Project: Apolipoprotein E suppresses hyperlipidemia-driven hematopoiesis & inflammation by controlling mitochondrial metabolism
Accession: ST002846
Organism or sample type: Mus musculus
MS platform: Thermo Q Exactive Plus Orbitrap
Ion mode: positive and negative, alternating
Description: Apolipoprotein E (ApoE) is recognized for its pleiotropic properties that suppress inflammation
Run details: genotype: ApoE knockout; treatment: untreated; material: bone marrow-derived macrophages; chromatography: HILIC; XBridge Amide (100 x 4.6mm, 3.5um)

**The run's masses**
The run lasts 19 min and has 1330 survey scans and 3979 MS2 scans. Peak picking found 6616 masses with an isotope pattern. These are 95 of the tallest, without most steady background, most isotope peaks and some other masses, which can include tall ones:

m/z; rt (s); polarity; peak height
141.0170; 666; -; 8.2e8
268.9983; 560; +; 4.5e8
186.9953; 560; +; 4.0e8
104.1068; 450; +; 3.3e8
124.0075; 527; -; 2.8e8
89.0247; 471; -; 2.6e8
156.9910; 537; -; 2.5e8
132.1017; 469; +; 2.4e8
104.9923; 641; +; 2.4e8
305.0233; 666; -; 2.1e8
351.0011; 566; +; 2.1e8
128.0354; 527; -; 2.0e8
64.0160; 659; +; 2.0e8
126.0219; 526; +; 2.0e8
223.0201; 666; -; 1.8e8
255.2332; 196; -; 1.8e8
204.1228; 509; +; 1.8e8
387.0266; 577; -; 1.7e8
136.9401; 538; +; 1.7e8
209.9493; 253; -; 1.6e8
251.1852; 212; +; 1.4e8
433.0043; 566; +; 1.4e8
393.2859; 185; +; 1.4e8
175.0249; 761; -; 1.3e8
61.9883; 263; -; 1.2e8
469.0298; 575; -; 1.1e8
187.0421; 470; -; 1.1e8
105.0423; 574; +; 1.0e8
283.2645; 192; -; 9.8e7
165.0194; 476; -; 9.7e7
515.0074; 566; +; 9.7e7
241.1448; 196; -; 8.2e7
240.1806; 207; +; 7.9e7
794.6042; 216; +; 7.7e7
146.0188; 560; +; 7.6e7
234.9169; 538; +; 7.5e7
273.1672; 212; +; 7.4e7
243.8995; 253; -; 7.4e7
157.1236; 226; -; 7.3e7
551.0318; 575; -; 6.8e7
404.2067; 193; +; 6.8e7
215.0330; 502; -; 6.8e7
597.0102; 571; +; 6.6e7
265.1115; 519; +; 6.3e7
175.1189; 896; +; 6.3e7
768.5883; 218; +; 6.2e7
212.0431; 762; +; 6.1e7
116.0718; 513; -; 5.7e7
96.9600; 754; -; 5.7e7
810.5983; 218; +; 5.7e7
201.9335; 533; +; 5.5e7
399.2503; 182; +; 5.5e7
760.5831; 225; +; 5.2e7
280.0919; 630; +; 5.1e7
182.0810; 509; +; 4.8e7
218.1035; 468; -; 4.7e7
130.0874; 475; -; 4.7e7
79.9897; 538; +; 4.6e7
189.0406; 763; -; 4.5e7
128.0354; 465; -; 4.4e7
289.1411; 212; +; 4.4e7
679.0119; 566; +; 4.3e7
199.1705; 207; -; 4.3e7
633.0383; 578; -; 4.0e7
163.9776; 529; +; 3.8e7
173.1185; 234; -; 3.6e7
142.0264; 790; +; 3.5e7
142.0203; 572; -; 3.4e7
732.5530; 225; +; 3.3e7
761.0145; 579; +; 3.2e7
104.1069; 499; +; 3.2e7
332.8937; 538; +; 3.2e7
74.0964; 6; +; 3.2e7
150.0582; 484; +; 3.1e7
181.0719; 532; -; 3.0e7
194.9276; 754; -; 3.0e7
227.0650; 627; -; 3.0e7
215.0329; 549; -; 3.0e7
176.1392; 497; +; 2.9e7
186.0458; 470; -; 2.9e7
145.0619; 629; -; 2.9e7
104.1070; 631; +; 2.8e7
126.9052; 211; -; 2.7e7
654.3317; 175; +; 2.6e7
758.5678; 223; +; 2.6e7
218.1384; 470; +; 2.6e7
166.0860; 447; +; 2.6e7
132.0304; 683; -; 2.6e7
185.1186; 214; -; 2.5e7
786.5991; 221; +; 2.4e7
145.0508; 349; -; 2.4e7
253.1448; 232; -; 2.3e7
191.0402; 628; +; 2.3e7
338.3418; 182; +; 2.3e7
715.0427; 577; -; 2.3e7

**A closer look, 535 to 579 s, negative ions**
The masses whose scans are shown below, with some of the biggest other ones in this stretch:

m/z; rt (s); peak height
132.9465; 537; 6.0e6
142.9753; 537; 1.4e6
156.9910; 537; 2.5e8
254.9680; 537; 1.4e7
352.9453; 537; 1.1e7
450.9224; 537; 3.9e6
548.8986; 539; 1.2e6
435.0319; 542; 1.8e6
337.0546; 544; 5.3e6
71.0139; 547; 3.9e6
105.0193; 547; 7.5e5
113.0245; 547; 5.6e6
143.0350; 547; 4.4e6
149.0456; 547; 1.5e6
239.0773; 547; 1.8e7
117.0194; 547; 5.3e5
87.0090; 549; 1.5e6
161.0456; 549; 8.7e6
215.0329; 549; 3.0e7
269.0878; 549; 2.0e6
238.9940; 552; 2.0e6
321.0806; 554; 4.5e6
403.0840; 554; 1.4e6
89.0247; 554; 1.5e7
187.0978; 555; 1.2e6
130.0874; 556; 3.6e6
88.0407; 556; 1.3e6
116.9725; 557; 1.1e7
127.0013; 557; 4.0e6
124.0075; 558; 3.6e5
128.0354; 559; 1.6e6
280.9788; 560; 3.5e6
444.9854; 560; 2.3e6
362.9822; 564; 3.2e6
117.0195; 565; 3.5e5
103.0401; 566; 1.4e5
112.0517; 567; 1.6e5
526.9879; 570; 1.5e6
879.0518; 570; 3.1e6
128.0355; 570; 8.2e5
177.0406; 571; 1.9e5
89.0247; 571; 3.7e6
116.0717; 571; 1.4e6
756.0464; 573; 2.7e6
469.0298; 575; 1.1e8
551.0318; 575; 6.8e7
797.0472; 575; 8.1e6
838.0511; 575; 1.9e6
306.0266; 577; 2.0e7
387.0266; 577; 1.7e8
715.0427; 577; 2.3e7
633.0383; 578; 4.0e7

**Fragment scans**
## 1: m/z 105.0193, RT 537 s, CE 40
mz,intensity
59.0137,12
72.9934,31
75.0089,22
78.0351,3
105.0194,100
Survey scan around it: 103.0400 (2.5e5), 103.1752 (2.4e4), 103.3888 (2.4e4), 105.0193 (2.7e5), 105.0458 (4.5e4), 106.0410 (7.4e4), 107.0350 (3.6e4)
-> Fragments: 75.0089 C2H3O3-, 72.9934 C2HO3-, 59.0137 C2H3O2-. The ion is C3H5O4-.

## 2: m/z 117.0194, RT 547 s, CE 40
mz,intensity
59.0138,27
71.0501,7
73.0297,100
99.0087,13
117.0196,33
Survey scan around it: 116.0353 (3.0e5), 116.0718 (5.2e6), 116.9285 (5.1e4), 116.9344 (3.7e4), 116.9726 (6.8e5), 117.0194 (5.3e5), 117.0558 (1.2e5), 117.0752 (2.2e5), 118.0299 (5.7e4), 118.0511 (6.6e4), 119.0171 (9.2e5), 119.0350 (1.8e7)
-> Fragment formulas: 73.0297 C3H5O2-, 59.0138 C2H3O2-. The ion is C4H5O4-.

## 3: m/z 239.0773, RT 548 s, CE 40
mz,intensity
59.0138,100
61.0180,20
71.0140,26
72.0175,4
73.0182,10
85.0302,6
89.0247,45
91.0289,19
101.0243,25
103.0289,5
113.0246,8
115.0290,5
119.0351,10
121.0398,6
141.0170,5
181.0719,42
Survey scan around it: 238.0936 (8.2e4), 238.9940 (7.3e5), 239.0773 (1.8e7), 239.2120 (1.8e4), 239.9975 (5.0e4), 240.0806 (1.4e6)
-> C8H15O8-; most likely C8H16O8 as [M-H]-. No structure assigned.

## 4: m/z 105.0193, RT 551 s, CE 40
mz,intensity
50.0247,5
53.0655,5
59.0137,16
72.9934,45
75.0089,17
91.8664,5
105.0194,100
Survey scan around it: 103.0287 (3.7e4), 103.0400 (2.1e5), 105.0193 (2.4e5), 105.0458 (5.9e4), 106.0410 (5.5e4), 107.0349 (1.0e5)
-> The ion is C3H5O4-.

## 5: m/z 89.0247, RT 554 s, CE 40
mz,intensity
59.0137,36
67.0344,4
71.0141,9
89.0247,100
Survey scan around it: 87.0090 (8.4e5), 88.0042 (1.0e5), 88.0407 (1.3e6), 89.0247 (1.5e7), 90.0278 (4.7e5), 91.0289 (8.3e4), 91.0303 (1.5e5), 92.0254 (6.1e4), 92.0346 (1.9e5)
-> Precursor loses H2O to 71.0141, CH2O to 59.0137. C3H5O3-; most likely C3H6O3 as [M-H]-. No structure assigned.
Possible structures for C3H6O3 [M-H]- (probability):
- Dihydroxyacetone, O=C(CO)CO: 0.34
- cyclopropane-1,1,2-triol, OC1CC1(O)O: 0.09
- 3-(hydroxymethyl)oxiran-2-ol, OCC1OC1O: 0.08
- Methoxyacetic acid, COCC(=O)O: 0.06
- other: 0.43

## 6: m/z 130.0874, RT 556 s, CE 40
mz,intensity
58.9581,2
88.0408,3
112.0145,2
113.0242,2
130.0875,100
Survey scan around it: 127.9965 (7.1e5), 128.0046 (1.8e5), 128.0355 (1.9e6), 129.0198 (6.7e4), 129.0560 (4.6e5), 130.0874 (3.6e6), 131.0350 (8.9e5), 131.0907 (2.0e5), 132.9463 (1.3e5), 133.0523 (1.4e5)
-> Precursor loses C3H6 to 88.0408. The ion is C6H12NO2-.

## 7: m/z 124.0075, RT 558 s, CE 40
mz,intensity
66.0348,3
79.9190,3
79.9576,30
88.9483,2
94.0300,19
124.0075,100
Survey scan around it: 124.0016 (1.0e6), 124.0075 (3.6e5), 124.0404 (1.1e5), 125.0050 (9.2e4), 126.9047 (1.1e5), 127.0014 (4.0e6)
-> Taurine, NCCS(=O)(=O)O or a close isomer (C2H7NO3S, [M-H]-). Class: Organic sulfonic acids and derivatives.
Possible structures for C2H7NO3S [M-H]- (probability):
- Taurine, NCCS(=O)(=O)O: 0.48
- other: 0.52

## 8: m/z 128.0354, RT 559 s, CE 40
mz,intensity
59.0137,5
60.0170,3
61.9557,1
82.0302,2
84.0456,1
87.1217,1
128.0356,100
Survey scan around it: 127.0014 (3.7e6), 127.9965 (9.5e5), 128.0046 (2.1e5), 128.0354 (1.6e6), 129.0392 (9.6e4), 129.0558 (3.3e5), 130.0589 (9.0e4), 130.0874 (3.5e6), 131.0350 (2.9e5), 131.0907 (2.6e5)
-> Precursor loses CO2 to 84.0456, CH2O2 to 82.0302. Ion formula probably C5H6NO3-.

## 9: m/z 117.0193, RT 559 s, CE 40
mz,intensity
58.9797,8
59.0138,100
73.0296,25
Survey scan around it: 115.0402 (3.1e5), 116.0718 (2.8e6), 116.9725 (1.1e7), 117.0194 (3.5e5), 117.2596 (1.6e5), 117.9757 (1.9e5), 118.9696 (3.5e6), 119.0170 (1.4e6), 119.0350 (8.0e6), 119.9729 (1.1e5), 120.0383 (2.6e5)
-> Peaks explained: 73.0296 C3H5O2-, 59.0138 C2H3O2-. The ion is C4H5O4-.

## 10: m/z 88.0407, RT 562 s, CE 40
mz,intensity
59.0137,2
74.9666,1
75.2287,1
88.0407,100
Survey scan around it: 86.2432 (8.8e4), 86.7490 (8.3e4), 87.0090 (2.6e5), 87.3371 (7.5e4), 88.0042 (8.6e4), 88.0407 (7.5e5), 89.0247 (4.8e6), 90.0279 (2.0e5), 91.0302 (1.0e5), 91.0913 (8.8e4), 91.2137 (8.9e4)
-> Ion formula probably C3H6NO2-.

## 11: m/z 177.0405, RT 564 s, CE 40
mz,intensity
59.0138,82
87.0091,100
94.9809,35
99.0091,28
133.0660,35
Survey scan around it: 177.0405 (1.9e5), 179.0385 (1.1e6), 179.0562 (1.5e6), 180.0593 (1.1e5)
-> Assigned product ions: 87.0091 C3H3O3-, 59.0138 C2H3O2-. The ion is C6H9O6-.

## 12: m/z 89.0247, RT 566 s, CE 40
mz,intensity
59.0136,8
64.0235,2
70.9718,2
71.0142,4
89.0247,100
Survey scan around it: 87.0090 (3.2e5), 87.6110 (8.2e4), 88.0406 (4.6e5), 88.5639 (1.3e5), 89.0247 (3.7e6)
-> Precursor loses H2O to 71.0142, CH2O to 59.0136. Fragments: 71.0142 C3H3O2-, 59.0136 C2H3O2-. C3H5O3-; most likely C3H6O3 as [M-H]-. No structure assigned.
Possible structures for C3H6O3 [M-H]- (probability):
- Dihydroxyacetone, O=C(CO)CO: 0.34
- 3-hydroxypropionic acid, O=C(O)CCO: 0.10
- 2-(hydroxymethyl)oxiran-2-ol, OCC1(O)CO1: 0.06
- cyclopropane-1,1,2-triol, OC1CC1(O)O: 0.05
- other: 0.45

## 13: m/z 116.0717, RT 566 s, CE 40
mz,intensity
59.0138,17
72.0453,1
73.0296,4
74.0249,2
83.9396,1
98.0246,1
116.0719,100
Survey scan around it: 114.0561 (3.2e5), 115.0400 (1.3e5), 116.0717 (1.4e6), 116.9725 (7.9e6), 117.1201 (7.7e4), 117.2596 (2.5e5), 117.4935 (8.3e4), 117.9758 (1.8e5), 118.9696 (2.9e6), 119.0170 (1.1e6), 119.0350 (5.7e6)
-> Assigned ions: 73.0296 C3H5O2-, 59.0138 C2H3O2-. The ion is C5H10NO2-. Class: Carboxylic acids and derivatives.

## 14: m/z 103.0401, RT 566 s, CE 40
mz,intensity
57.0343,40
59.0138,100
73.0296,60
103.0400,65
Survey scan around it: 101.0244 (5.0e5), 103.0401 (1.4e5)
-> The ion is C4H7O3-. Class: Organooxygen compounds.

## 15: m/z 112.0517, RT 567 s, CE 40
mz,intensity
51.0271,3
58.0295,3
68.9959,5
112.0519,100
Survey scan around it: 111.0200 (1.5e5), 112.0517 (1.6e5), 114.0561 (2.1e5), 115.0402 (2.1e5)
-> C4H6N3O-; most likely C4H7N3O as [M-H]-. No structure assigned.

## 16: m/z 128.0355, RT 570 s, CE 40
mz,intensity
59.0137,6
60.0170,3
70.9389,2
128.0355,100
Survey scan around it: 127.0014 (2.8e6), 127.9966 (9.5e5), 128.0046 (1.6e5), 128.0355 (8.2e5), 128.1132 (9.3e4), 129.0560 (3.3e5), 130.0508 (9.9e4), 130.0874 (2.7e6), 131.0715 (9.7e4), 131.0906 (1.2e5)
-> The ion is C5H6NO3-.

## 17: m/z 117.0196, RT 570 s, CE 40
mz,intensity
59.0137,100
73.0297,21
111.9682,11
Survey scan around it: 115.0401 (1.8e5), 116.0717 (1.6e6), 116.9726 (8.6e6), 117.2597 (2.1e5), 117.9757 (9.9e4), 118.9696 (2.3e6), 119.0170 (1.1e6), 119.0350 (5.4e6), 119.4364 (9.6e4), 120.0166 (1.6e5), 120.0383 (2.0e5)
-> C4H5O4-; most likely C4H6O4 as [M-H]-. No structure assigned. The spectrum may be mixed.
Possible structures for C4H6O4 [M-H]- (probability):
- 3-hydroxyoxetane-3-carboxylic acid, O=C(O)C1(O)COC1: 0.12
- 4,5-dihydroxyoxolan-2-one, O=C1CC(O)C(O)O1: 0.07
- 2-(2-hydroxyoxiran-2-yl)acetic acid, O=C(O)CC1(O)CO1: 0.05
- 2-acetyloxyacetic acid, CC(=O)OCC(=O)O: 0.04
- other: 0.72

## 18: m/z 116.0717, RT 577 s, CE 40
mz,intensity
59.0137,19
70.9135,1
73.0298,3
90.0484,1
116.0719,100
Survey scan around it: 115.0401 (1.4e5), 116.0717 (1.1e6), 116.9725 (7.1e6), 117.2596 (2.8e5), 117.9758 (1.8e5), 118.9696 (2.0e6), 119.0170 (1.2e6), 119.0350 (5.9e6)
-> Assigned product ions: 73.0298 C3H5O2-, 59.0137 C2H3O2-. The ion is C5H10NO2-.

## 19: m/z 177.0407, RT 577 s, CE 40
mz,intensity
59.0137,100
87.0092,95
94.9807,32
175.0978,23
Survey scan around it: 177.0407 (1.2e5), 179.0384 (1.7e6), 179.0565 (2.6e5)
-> Tentatively 2-keto-3-deoxy-d-gluconic acid, O=C(O)C(=O)CC(O)C(O)CO or a related isomer (C6H10O6, [M-H]-).
Possible structures for C6H10O6 [M-H]- (probability):
- 2-keto-3-deoxy-d-gluconic acid, O=C(O)C(=O)CC(O)C(O)CO: 0.34
- 2-dehydro-glucopyranose, O=C1C(O)OC(CO)C(O)C1O: 0.10
- Glucosone, O=CC(=O)C(O)C(O)C(O)CO: 0.09
- 3-deoxy-threo-hex-2-ulopyranosonic acid, O=C(O)C1(O)CC(O)C(O)CO1: 0.07
- 3-keto-galactose, O=C1C(O)C(O)OC(CO)C1O: 0.04
- other: 0.36

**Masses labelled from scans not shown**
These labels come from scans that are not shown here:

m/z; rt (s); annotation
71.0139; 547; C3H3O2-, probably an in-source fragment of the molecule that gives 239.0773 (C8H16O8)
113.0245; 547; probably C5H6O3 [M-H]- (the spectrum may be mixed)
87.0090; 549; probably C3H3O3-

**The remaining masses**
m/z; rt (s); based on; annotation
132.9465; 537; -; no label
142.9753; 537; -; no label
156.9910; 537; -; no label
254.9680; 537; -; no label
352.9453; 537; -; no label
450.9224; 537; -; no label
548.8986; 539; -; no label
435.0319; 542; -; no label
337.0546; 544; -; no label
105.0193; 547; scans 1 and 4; C3H5O4-
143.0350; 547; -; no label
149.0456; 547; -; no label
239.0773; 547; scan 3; probably C8H16O8 [M-H]-
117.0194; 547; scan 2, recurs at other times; C4H5O4- (perhaps background, or a peak's tail)
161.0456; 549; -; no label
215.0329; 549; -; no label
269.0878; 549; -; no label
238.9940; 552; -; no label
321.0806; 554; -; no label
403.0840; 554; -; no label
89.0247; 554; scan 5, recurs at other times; probably C3H6O3 [M-H]- (perhaps background, or a peak's tail)
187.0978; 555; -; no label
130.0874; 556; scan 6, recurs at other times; probably C6H12NO2- (perhaps background, or a peak's tail)
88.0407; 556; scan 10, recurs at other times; tentatively C3H6NO2- (perhaps background, or a peak's tail)
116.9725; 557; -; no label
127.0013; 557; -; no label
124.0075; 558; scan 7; Taurine or an isomer, C2H7NO3S [M-H]-
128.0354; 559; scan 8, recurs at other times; tentatively C5H6NO3- (perhaps background, or a peak's tail)
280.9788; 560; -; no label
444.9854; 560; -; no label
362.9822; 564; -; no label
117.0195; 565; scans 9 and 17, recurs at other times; probably C4H6O4 [M-H]- (the spectrum may be mixed) (perhaps background, or a peak's tail)
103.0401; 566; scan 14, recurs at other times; C4H7O3- (perhaps background, or a peak's tail)
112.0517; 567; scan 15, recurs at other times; probably C4H7N3O [M-H]- (perhaps background, or a peak's tail)
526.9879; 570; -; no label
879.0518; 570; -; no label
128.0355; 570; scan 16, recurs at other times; C5H6NO3- (perhaps background, or a peak's tail)
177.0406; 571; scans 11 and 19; tentatively 2-keto-3-deoxy-d-gluconic acid or an isomer, C6H10O6 [M-H]-
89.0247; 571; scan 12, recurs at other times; probably C3H6O3 [M-H]- (perhaps background, or a peak's tail)
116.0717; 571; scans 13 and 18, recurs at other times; C5H10NO2- (perhaps background, or a peak's tail)
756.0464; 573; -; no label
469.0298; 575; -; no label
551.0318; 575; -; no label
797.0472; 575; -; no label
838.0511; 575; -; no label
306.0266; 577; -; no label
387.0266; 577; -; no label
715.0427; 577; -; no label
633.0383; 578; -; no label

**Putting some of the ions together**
- At 547 s, 2 masses probably come from one molecule, C8H16O8: 239.0773 [M-H]- and 71.0139 fragment.